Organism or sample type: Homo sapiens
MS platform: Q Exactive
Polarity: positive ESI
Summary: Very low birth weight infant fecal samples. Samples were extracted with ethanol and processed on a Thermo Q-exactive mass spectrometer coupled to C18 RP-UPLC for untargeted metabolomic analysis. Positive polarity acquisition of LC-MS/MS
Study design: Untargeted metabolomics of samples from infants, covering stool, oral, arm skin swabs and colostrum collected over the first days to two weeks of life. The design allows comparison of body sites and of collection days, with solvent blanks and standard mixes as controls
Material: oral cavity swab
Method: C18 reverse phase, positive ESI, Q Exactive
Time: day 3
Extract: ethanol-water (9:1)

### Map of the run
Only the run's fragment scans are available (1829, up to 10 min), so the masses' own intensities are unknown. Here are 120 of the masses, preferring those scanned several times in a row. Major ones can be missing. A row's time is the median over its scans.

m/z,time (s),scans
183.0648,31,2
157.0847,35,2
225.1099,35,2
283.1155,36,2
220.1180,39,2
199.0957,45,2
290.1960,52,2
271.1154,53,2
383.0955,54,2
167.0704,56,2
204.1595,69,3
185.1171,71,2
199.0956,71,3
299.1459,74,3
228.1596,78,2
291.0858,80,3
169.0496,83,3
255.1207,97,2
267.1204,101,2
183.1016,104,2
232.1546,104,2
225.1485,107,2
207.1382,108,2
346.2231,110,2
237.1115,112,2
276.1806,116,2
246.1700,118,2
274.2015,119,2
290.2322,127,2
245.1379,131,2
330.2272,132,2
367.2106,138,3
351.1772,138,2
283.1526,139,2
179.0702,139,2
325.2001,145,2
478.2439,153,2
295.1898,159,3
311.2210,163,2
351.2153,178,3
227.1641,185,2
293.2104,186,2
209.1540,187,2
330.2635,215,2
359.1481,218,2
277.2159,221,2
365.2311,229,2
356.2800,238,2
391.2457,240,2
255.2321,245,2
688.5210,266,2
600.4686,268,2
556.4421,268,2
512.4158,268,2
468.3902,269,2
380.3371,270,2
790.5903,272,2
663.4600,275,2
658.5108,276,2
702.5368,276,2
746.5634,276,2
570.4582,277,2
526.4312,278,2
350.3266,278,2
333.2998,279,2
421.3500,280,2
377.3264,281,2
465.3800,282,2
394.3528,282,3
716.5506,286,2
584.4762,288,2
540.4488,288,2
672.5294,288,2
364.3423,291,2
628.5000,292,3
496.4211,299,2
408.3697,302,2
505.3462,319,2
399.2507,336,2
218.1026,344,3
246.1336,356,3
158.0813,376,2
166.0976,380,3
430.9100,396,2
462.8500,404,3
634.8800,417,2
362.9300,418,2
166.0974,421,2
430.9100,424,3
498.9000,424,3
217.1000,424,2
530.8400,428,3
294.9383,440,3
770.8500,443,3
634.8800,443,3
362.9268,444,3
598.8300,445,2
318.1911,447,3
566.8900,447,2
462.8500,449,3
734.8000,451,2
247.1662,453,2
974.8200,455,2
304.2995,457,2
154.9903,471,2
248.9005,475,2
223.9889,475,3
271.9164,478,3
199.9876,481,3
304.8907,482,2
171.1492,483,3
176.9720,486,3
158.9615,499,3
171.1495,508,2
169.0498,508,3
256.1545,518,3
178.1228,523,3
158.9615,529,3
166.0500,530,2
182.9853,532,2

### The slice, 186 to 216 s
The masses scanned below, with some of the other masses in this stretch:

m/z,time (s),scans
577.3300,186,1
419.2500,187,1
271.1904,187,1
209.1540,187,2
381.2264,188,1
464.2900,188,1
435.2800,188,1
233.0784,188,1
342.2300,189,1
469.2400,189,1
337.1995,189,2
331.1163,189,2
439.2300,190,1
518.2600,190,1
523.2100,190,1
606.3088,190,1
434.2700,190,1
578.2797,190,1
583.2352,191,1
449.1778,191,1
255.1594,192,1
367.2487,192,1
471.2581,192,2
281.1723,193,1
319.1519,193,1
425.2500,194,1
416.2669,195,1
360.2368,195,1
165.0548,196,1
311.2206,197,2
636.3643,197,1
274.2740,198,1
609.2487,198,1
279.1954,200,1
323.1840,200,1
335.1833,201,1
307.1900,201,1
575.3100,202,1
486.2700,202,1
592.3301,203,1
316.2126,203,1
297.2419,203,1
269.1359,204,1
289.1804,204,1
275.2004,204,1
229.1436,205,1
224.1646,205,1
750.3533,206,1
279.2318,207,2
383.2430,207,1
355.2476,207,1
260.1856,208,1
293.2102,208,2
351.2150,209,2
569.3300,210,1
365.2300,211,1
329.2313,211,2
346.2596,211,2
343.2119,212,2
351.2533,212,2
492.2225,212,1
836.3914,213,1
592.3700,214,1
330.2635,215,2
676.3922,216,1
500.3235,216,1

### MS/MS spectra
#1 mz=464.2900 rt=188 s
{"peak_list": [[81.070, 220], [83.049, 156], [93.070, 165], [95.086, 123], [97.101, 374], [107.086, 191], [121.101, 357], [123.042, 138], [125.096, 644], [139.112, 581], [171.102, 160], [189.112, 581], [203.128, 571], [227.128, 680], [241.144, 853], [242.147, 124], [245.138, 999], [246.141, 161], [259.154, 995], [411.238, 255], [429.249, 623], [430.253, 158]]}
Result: By mass alone: 171.102 C9H15O3+, 139.112 C9H15O+, 125.096 C8H13O+, 121.101 C9H13+, 107.086 C8H11+, 97.101 C7H13+, 95.086 C7H11+, 93.070 C7H9+, 83.049 C5H7O+, 81.070 C6H9+.

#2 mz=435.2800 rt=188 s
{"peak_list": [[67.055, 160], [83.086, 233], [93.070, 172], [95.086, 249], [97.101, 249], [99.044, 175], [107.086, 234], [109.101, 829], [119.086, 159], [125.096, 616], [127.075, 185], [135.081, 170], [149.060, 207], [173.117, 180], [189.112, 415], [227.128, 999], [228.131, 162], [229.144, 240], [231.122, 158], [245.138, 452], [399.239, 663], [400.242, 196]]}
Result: By mass alone: 173.117 C9H17O3+, 135.081 C9H11O+, 127.075 C7H11O2+, 125.096 C8H13O+, 119.086 C9H11+, 109.101 C8H13+, 107.086 C8H11+, 99.044 C5H7O2+, 97.101 C7H13+, 95.086 C7H11+, 93.070 C7H9+, 83.086 C6H11+, 67.055 C5H7+.

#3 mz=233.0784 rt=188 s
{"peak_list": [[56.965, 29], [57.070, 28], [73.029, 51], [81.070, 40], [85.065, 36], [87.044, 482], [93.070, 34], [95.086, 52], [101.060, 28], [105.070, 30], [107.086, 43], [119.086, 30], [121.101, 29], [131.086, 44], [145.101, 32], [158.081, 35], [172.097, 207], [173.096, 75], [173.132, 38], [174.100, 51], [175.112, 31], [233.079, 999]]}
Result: C11H14NaO4+; most likely C11H14O4 as [M+Na]+. No structure assigned. A better scan would help confirm this. (p = 0.72).
Assigned peaks:
- m/z 57.070 C4H9+
- m/z 73.029 C3H5O2+
- m/z 81.070 C6H9+
- m/z 85.065 C5H9O+
- m/z 87.044 C4H7O2+
- m/z 93.070 C7H9+
- m/z 95.086 C7H11+
- m/z 101.060 C5H9O2+
- m/z 105.070 C8H9+
- m/z 107.086 C8H11+
- m/z 119.086 C9H11+
- m/z 121.101 C9H13+
- m/z 131.086 C10H11+
- m/z 233.079 C11H14NaO4+ precursor

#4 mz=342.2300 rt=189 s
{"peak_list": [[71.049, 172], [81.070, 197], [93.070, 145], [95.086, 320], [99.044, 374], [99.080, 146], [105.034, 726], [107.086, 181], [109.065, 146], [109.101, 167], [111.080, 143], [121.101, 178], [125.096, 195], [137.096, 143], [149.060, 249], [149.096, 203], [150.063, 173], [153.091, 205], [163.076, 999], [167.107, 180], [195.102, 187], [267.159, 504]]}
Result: By mass alone: 149.096 C10H13O+, 137.096 C9H13O+, 125.096 C8H13O+, 121.101 C9H13+, 111.080 C7H11O+, 109.101 C8H13+, 109.065 C7H9O+, 107.086 C8H11+, 99.080 C6H11O+, 99.044 C5H7O2+, 95.086 C7H11+, 93.070 C7H9+, 81.070 C6H9+, 71.049 C4H7O+.

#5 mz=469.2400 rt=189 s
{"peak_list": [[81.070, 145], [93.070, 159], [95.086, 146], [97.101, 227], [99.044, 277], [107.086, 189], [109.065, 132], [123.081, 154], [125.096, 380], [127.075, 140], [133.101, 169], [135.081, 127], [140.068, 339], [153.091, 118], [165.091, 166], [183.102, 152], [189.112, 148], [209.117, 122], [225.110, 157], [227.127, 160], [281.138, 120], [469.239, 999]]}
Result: Ion formula probably C22H38NaO9+. (p = 0.65).
Assigned peaks:
- m/z 81.070 C6H9+
- m/z 93.070 C7H9+
- m/z 95.086 C7H11+
- m/z 97.101 C7H13+
- m/z 99.044 C5H7O2+
- m/z 107.086 C8H11+
- m/z 109.065 C7H9O+
- m/z 123.081 C8H11O+
- m/z 125.096 C8H13O+
- m/z 127.075 C7H11O2+
- m/z 133.101 C10H13+
- m/z 135.081 C9H11O+
- m/z 153.091 C9H13O2+
- m/z 165.091 C10H13O2+
- m/z 183.102 C10H15O3+
- m/z 189.112 C9H17O4+
- m/z 209.117 C12H17O3+
- m/z 225.110 C10H18NaO4+
- m/z 227.127 C12H19O4+
- m/z 281.138 C15H21O5+
- m/z 469.239 C22H38NaO9+ precursor

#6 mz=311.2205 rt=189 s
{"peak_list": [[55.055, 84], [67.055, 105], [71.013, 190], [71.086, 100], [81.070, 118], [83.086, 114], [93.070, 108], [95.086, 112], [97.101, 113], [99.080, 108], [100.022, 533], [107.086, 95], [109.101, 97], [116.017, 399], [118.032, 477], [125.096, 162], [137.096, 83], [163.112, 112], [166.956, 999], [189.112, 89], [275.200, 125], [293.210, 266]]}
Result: Composition C18H31O4+; not identified further. A better scan would help confirm this. Some main peaks are unassigned, so the spectrum may be mixed.

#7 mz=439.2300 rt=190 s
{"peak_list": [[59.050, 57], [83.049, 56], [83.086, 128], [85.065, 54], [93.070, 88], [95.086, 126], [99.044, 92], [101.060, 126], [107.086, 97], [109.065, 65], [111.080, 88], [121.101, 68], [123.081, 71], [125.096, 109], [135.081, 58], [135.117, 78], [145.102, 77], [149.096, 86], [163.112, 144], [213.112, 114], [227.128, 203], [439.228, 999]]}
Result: C21H36NaO8+; most likely C21H36O8 as [M+Na]+. No structure assigned. A better scan would help confirm this. (p = 0.80).
Assigned peaks:
- m/z 59.050 C3H7O+
- m/z 83.049 C5H7O+
- m/z 83.086 C6H11+
- m/z 85.065 C5H9O+
- m/z 93.070 C7H9+
- m/z 95.086 C7H11+
- m/z 99.044 C5H7O2+
- m/z 101.060 C5H9O2+
- m/z 107.086 C8H11+
- m/z 109.065 C7H9O+
- m/z 111.080 C7H11O+
- m/z 121.101 C9H13+
- m/z 123.081 C8H11O+
- m/z 125.096 C8H13O+
- m/z 135.081 C9H11O+
- m/z 135.117 C10H15+
- m/z 145.102 C11H13+
- m/z 149.096 C10H13O+
- m/z 163.112 C11H15O+
- m/z 213.112 C11H17O4+
- m/z 227.128 C12H19O4+
- m/z 439.228 C21H36NaO8+ precursor

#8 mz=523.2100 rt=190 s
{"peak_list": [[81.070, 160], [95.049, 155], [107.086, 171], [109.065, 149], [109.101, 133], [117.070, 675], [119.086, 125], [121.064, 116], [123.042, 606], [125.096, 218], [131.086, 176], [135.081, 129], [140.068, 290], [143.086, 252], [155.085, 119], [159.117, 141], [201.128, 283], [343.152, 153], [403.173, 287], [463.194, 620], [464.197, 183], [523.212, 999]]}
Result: By mass alone: 159.117 C12H15+, 155.085 C12H11+, 143.086 C11H11+, 135.081 C9H11O+, 131.086 C10H11+, 125.096 C8H13O+, 119.086 C9H11+, 117.070 C9H9+, 109.101 C8H13+, 109.065 C7H9O+, 107.086 C8H11+, 95.049 C6H7O+, 81.070 C6H9+.

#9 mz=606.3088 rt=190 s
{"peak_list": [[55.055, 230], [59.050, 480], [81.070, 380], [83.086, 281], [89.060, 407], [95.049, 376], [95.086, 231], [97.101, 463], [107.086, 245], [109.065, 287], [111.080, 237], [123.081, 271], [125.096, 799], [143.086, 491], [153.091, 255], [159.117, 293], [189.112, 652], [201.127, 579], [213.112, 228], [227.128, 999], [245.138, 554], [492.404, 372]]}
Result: By mass alone: 159.117 C12H15+, 143.086 C11H11+, 125.096 C8H13O+, 123.081 C8H11O+, 111.080 C7H11O+, 109.065 C7H9O+, 107.086 C8H11+, 97.101 C7H13+, 95.086 C7H11+, 95.049 C6H7O+, 89.060 C4H9O2+, 83.086 C6H11+, 81.070 C6H9+, 59.050 C3H7O+, 55.055 C4H7+.

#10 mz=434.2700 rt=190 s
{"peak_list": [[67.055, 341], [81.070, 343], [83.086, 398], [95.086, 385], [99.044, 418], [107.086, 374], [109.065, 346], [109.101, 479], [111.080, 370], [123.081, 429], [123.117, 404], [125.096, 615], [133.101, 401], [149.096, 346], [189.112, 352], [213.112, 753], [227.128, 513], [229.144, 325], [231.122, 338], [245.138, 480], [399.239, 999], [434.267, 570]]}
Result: By mass alone: 149.096 C10H13O+, 133.101 C10H13+, 125.096 C8H13O+, 123.117 C9H15+, 123.081 C8H11O+, 111.080 C7H11O+, 109.101 C8H13+, 109.065 C7H9O+, 107.086 C8H11+, 99.044 C5H7O2+, 95.086 C7H11+, 83.086 C6H11+, 81.070 C6H9+, 67.055 C5H7+.

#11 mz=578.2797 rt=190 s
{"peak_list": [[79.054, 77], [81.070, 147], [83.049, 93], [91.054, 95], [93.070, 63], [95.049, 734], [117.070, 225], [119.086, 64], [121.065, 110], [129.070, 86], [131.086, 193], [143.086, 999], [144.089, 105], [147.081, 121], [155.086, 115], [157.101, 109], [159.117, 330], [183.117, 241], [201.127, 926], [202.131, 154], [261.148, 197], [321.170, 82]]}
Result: C26H44NO13+; most likely C26H40O13 as [M+NH4]+. No structure assigned. (p = 0.88).
Assigned peaks:
- m/z 79.054 C6H7+
- m/z 81.070 C6H9+
- m/z 83.049 C5H7O+
- m/z 91.054 C7H7+
- m/z 93.070 C7H9+
- m/z 95.049 C6H7O+
- m/z 117.070 C9H9+
- m/z 119.086 C9H11+
- m/z 121.065 C8H9O+
- m/z 129.070 C10H9+
- m/z 131.086 C10H11+
- m/z 143.086 C11H11+
- m/z 147.081 C10H11O+
- m/z 155.086 C12H11+
- m/z 157.101 C12H13+
- m/z 159.117 C12H15+
- m/z 183.117 C14H15+
- m/z 201.127 C14H17O+
- m/z 261.148 C16H21O3+
- m/z 321.170 C18H25O5+

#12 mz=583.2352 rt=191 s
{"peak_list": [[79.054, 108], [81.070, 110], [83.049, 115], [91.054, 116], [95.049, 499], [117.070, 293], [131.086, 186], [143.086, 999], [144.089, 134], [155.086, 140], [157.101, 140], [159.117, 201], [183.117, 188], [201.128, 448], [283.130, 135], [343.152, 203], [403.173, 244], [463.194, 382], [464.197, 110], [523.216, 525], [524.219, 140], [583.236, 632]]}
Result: Appears at about the same time as scan 11, and the two masses fit one molecule, C26H40O13, as [M+NH4]+ there and [M+Na]+ here. So this ion is probably C26H40NaO13+.
Assigned peaks:
- m/z 79.054 C6H7+
- m/z 81.070 C6H9+
- m/z 83.049 C5H7O+
- m/z 91.054 C7H7+
- m/z 95.049 C6H7O+
- m/z 117.070 C9H9+
- m/z 131.086 C10H11+
- m/z 143.086 C11H11+
- m/z 155.086 C12H11+
- m/z 157.101 C12H13+
- m/z 159.117 C12H15+
- m/z 183.117 C14H15+
- m/z 201.128 C14H17O+
- m/z 283.130 C16H20NaO3+
- m/z 343.152 C18H24NaO5+
- m/z 403.173 C20H28NaO7+
- m/z 523.216 C24H36NaO11+
- m/z 583.236 C26H40NaO13+ precursor

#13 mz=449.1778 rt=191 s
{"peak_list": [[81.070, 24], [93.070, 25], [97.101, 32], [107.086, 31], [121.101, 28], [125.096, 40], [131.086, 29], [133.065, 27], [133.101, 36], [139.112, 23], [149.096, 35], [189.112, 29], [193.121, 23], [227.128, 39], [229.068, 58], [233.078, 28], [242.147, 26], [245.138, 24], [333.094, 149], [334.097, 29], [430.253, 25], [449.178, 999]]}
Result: C21H30NaO9+; most likely C21H30O9 as [M+Na]+. No structure assigned. This ion alone may not settle the call. (p = 0.71).
Assigned peaks:
- m/z 81.070 C6H9+
- m/z 93.070 C7H9+
- m/z 97.101 C7H13+
- m/z 107.086 C8H11+
- m/z 121.101 C9H13+
- m/z 125.096 C8H13O+
- m/z 131.086 C10H11+
- m/z 133.065 C9H9O+
- m/z 133.101 C10H13+
- m/z 139.112 C9H15O+
- m/z 149.096 C10H13O+
- m/z 189.112 C9H17O4+
- m/z 193.121 C10H18NaO2+
- m/z 227.128 C12H19O4+
- m/z 229.068 C8H14NaO6+
- m/z 233.078 C11H14NaO4+
- m/z 245.138 C12H21O5+
- m/z 333.094 C15H18NaO7+
- m/z 449.178 C21H30NaO9+ precursor

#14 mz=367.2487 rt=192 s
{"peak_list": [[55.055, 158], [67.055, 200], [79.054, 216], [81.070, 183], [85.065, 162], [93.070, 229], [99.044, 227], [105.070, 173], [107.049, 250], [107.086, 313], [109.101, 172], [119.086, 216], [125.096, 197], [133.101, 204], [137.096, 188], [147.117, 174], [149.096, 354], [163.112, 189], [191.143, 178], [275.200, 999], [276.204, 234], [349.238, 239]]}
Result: Tentatively the lipid MG 18:4;O (C21H34O5, [M+H]+). (p = 0.68).
Assigned peaks:
- m/z 55.055 C4H7+
- m/z 67.055 C5H7+
- m/z 79.054 C6H7+
- m/z 81.070 C6H9+
- m/z 85.065 C5H9O+
- m/z 93.070 C7H9+
- m/z 99.044 C5H7O2+
- m/z 105.070 C8H9+
- m/z 107.049 C7H7O+
- m/z 107.086 C8H11+
- m/z 109.101 C8H13+
- m/z 119.086 C9H11+
- m/z 125.096 C8H13O+
- m/z 133.101 C10H13+
- m/z 137.096 C9H13O+
- m/z 147.117 C11H15+
- m/z 149.096 C10H13O+
- m/z 163.112 C11H15O+
- m/z 191.143 C13H19O+
- m/z 275.200 C18H27O2+
- m/z 349.238 C21H33O4+

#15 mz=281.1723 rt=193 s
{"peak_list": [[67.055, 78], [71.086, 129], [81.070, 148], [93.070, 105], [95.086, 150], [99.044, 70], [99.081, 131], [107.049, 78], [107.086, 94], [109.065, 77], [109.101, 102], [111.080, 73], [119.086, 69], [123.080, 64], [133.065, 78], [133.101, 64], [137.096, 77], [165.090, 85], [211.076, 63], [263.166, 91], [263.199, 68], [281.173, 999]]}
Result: C14H26NaO4+; most likely C14H26O4 as [M+Na]+. No structure assigned. A better scan would help confirm this. (p = 0.70).
Assigned peaks:
- m/z 67.055 C5H7+
- m/z 71.086 C5H11+
- m/z 81.070 C6H9+
- m/z 93.070 C7H9+
- m/z 95.086 C7H11+
- m/z 99.044 C5H7O2+
- m/z 99.081 C6H11O+
- m/z 107.049 C7H7O+
- m/z 107.086 C8H11+
- m/z 109.065 C7H9O+
- m/z 109.101 C8H13+
- m/z 111.080 C7H11O+
- m/z 119.086 C9H11+
- m/z 123.080 C8H11O+
- m/z 133.065 C9H9O+
- m/z 133.101 C10H13+
- m/z 137.096 C9H13O+
- m/z 281.173 C14H26NaO4+ precursor
Chance of each structure for C14H26O4 [M+Na]+:
- Tetradecanedioic acid, O=C(O)CCCCCCCCCCCCC(=O)O: 0.14
- other: 0.86

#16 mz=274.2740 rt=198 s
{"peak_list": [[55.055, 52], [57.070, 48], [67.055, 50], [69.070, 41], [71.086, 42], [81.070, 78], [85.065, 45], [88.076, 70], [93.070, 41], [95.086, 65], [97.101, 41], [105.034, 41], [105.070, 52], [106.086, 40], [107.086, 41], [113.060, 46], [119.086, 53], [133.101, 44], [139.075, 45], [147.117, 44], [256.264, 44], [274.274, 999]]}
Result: Composition C16H36NO2+; not identified further. (p = 1.00).
Assigned peaks:
- m/z 55.055 C4H7+
- m/z 57.070 C4H9+
- m/z 67.055 C5H7+
- m/z 69.070 C5H9+
- m/z 71.086 C5H11+
- m/z 81.070 C6H9+
- m/z 85.065 C5H9O+
- m/z 93.070 C7H9+
- m/z 95.086 C7H11+
- m/z 97.101 C7H13+
- m/z 107.086 C8H11+
- m/z 256.264 C16H34NO+
- m/z 274.274 C16H36NO2+ precursor

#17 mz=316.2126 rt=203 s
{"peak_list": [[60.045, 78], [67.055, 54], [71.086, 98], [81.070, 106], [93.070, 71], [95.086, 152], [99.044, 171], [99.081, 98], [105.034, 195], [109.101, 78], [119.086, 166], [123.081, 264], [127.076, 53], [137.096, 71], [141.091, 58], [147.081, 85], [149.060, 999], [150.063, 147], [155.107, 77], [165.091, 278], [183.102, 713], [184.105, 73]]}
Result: C16H30NO5+; most likely C16H26O5 as [M+NH4]+. No structure assigned. (p = 0.97).
Assigned peaks:
- m/z 67.055 C5H7+
- m/z 71.086 C5H11+
- m/z 81.070 C6H9+
- m/z 93.070 C7H9+
- m/z 95.086 C7H11+
- m/z 99.044 C5H7O2+
- m/z 99.081 C6H11O+
- m/z 105.034 C7H5O+
- m/z 109.101 C8H13+
- m/z 119.086 C9H11+
- m/z 123.081 C8H11O+
- m/z 127.076 C7H11O2+
- m/z 137.096 C9H13O+
- m/z 141.091 C8H13O2+
- m/z 147.081 C10H11O+
- m/z 149.060 C9H9O2+
- m/z 155.107 C9H15O2+
- m/z 165.091 C10H13O2+
- m/z 183.102 C10H15O3+

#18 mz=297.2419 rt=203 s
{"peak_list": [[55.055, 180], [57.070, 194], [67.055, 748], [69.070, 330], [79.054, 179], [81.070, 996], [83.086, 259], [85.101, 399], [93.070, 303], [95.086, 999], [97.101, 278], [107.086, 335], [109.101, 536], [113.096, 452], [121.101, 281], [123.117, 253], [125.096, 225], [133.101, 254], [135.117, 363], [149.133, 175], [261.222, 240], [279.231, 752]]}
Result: Composition C18H33O3+; not identified further. (p = 1.00).
Assigned peaks:
- m/z 55.055 C4H7+
- m/z 57.070 C4H9+
- m/z 67.055 C5H7+
- m/z 69.070 C5H9+
- m/z 79.054 C6H7+
- m/z 81.070 C6H9+
- m/z 83.086 C6H11+
- m/z 85.101 C6H13+
- m/z 93.070 C7H9+
- m/z 95.086 C7H11+
- m/z 97.101 C7H13+
- m/z 107.086 C8H11+
- m/z 109.101 C8H13+
- m/z 113.096 C7H13O+
- m/z 121.101 C9H13+
- m/z 123.117 C9H15+
- m/z 125.096 C8H13O+
- m/z 133.101 C10H13+
- m/z 135.117 C10H15+
- m/z 149.133 C11H17+
- m/z 261.222 C18H29O+
- m/z 279.231 C18H31O2+

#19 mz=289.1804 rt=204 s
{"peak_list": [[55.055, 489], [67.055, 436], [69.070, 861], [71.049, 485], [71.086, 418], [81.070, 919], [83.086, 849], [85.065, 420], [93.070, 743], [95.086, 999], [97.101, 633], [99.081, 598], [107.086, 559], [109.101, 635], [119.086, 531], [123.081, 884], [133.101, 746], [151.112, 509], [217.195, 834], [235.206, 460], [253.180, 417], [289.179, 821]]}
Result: Composition C18H25O3+; not identified further. (p = 1.00).
Assigned peaks:
- m/z 55.055 C4H7+
- m/z 67.055 C5H7+
- m/z 69.070 C5H9+
- m/z 71.049 C4H7O+
- m/z 71.086 C5H11+
- m/z 81.070 C6H9+
- m/z 83.086 C6H11+
- m/z 85.065 C5H9O+
- m/z 93.070 C7H9+
- m/z 95.086 C7H11+
- m/z 97.101 C7H13+
- m/z 99.081 C6H11O+
- m/z 107.086 C8H11+
- m/z 109.101 C8H13+
- m/z 119.086 C9H11+
- m/z 123.081 C8H11O+
- m/z 133.101 C10H13+
- m/z 151.112 C10H15O+
- m/z 217.195 C16H25+
- m/z 289.179 C18H25O3+ precursor

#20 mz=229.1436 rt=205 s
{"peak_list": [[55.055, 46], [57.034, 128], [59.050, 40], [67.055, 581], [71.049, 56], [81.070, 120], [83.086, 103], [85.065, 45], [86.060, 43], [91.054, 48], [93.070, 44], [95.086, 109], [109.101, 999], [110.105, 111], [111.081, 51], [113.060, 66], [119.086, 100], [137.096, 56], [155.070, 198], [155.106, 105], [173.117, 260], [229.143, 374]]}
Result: C12H21O4+; most likely C12H20O4 as [M+H]+. No structure assigned. (p = 0.94).
Assigned peaks:
- m/z 55.055 C4H7+
- m/z 57.034 C3H5O+
- m/z 59.050 C3H7O+
- m/z 67.055 C5H7+
- m/z 71.049 C4H7O+
- m/z 81.070 C6H9+
- m/z 83.086 C6H11+
- m/z 85.065 C5H9O+
- m/z 91.054 C7H7+
- m/z 93.070 C7H9+
- m/z 95.086 C7H11+
- m/z 109.101 C8H13+
- m/z 111.081 C7H11O+
- m/z 113.060 C6H9O2+
- m/z 119.086 C9H11+
- m/z 137.096 C9H13O+
- m/z 155.070 C8H11O3+
- m/z 155.106 C9H15O2+
- m/z 173.117 C9H17O3+
- m/z 229.143 C12H21O4+ precursor

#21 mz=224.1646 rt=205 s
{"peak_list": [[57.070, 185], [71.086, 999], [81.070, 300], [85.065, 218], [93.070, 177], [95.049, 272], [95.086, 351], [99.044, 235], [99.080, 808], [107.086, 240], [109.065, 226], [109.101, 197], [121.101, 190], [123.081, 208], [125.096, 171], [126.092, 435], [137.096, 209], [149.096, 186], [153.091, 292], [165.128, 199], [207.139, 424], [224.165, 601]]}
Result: Composition C13H22NO2+; not identified further. (p = 0.99).
Assigned peaks:
- m/z 57.070 C4H9+
- m/z 71.086 C5H11+
- m/z 81.070 C6H9+
- m/z 85.065 C5H9O+
- m/z 93.070 C7H9+
- m/z 95.049 C6H7O+
- m/z 95.086 C7H11+
- m/z 99.044 C5H7O2+
- m/z 99.080 C6H11O+
- m/z 107.086 C8H11+
- m/z 109.065 C7H9O+
- m/z 109.101 C8H13+
- m/z 121.101 C9H13+
- m/z 123.081 C8H11O+
- m/z 125.096 C8H13O+
- m/z 126.092 C7H12NO+
- m/z 137.096 C9H13O+
- m/z 149.096 C10H13O+
- m/z 153.091 C9H13O2+
- m/z 165.128 C11H17O+
- m/z 207.139 C13H19O2+
- m/z 224.165 C13H22NO2+ precursor

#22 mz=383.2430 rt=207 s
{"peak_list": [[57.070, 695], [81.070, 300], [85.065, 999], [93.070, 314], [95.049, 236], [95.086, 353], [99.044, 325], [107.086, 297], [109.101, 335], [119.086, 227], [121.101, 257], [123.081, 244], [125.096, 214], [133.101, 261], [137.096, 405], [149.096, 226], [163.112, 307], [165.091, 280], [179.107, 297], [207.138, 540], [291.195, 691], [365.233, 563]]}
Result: Composition C21H35O6+; not identified further. (p = 0.93).
Assigned peaks:
- m/z 57.070 C4H9+
- m/z 81.070 C6H9+
- m/z 85.065 C5H9O+
- m/z 93.070 C7H9+
- m/z 95.049 C6H7O+
- m/z 95.086 C7H11+
- m/z 99.044 C5H7O2+
- m/z 107.086 C8H11+
- m/z 109.101 C8H13+
- m/z 119.086 C9H11+
- m/z 121.101 C9H13+
- m/z 123.081 C8H11O+
- m/z 125.096 C8H13O+
- m/z 133.101 C10H13+
- m/z 137.096 C9H13O+
- m/z 149.096 C10H13O+
- m/z 163.112 C11H15O+
- m/z 165.091 C10H13O2+
- m/z 179.107 C11H15O2+
- m/z 207.138 C13H19O2+
- m/z 291.195 C18H27O3+
- m/z 365.233 C21H33O5+

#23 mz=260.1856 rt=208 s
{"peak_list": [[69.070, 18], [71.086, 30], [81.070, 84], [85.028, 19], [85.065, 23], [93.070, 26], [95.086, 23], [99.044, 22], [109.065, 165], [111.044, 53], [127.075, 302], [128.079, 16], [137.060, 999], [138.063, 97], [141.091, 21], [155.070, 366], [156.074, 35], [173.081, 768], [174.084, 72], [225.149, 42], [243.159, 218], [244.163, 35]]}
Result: C13H26NO4+; most likely C13H22O4 as [M+NH4]+. No structure assigned. (p = 0.99).
Assigned peaks:
- m/z 81.070 C6H9+
- m/z 109.065 C7H9O+
- m/z 111.044 C6H7O2+
- m/z 127.075 C7H11O2+
- m/z 137.060 C8H9O2+
- m/z 173.081 C8H13O4+
- m/z 225.149 C13H21O3+
- m/z 243.159 C13H23O4+

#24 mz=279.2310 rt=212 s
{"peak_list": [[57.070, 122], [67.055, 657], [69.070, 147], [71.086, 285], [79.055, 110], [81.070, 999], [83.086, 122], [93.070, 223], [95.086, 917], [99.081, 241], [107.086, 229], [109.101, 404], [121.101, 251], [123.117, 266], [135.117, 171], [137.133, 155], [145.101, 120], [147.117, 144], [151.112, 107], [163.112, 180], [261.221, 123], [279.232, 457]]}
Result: Composition C18H31O2+; not identified further. (p = 1.00). Class: Fatty Acyls.
Assigned peaks:
- m/z 57.070 C4H9+
- m/z 67.055 C5H7+
- m/z 69.070 C5H9+
- m/z 71.086 C5H11+
- m/z 79.055 C6H7+
- m/z 81.070 C6H9+
- m/z 83.086 C6H11+
- m/z 93.070 C7H9+
- m/z 95.086 C7H11+
- m/z 99.081 C6H11O+
- m/z 107.086 C8H11+
- m/z 109.101 C8H13+
- m/z 121.101 C9H13+
- m/z 123.117 C9H15+
- m/z 135.117 C10H15+
- m/z 137.133 C10H17+
- m/z 145.101 C11H13+
- m/z 147.117 C11H15+
- m/z 151.112 C10H15O+
- m/z 163.112 C11H15O+
- m/z 261.221 C18H29O+
- m/z 279.232 C18H31O2+ precursor

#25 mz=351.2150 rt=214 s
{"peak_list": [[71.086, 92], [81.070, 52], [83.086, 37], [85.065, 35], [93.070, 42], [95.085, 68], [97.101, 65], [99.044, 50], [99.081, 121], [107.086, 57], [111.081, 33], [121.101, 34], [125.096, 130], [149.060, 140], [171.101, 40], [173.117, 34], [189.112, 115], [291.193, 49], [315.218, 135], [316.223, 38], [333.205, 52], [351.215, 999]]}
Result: Losses from the precursor: H2O to 333.205, C2H4O2 to 291.193. By mass alone: 173.117 C9H17O3+, 125.096 C8H13O+, 121.101 C9H13+, 111.081 C7H11O+, 107.086 C8H11+, 99.081 C6H11O+, 99.044 C5H7O2+, 97.101 C7H13+, 95.085 C7H11+, 93.070 C7H9+, 85.065 C5H9O+, 83.086 C6H11+, 81.070 C6H9+, 71.086 C5H11+. Tentative formulas, best first: C18H32NaO5+, score 0.26. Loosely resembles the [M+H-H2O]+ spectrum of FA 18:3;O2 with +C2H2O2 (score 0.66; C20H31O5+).

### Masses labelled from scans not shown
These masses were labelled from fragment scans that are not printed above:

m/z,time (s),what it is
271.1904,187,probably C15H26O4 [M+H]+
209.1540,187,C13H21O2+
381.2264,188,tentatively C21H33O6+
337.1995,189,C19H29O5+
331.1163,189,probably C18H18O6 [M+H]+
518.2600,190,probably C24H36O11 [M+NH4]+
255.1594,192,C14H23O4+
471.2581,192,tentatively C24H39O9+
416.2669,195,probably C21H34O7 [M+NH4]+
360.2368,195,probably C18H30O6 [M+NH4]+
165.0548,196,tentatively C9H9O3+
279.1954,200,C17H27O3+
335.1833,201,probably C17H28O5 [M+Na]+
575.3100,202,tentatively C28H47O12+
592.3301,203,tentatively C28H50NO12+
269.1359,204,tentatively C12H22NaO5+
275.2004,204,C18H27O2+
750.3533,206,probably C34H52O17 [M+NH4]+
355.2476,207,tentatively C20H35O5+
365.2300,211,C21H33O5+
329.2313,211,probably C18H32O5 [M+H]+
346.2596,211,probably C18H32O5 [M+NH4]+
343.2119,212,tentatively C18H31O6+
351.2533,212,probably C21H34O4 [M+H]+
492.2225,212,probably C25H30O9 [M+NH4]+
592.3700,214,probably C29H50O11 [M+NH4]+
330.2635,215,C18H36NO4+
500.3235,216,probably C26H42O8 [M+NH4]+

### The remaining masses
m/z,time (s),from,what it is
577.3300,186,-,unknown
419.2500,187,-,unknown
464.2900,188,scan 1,unknown
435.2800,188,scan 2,unknown
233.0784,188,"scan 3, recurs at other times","probably C11H14O4 [M+Na]+ (perhaps background, or a peak's tail)"
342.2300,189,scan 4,unknown
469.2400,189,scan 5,tentatively C22H38NaO9+
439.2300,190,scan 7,probably C21H36O8 [M+Na]+
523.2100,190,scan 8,unknown
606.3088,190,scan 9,unknown
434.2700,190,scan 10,unknown
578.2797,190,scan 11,probably C26H40O13 [M+NH4]+
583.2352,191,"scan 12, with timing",probably [M+Na]+ of the molecule that gives 578.2797 (C26H40O13)
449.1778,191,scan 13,probably C21H30O9 [M+Na]+
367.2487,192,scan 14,"tentatively MG 18:4;O, C21H34O5 [M+H]+"
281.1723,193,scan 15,probably C14H26O4 [M+Na]+
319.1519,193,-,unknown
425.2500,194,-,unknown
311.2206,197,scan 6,probably C18H31O4+ (the spectrum may be mixed)
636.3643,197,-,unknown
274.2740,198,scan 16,C16H36NO2+
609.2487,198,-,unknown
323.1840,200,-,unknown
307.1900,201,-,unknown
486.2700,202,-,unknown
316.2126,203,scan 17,probably C16H26O5 [M+NH4]+
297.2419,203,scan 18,C18H33O3+
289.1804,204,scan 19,C18H25O3+
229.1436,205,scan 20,probably C12H20O4 [M+H]+
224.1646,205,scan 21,C13H22NO2+
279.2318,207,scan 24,C18H31O2+
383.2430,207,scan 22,C21H35O6+
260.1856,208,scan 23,probably C13H22O4 [M+NH4]+
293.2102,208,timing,probably [M+H-2H2O]+ of the molecule that gives 329.2313 (C18H32O5)
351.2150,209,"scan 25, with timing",probably [M+Na]+ of the molecule that gives 346.2596 (C18H32O5)
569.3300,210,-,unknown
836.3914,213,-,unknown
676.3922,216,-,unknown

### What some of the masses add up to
- At 190 s, 2 masses probably come from one molecule, C26H40O13: 578.2797 [M+NH4]+ and 583.2352 [M+Na]+.
- At 211 s, 2 masses probably come from one molecule, C18H32O5: 329.2313 [M+H]+ and 293.2102 [M+H-2H2O]+.
- At 211 s, 2 masses probably come from one molecule, C18H32O5: 346.2596 [M+NH4]+ and 351.2150 [M+Na]+.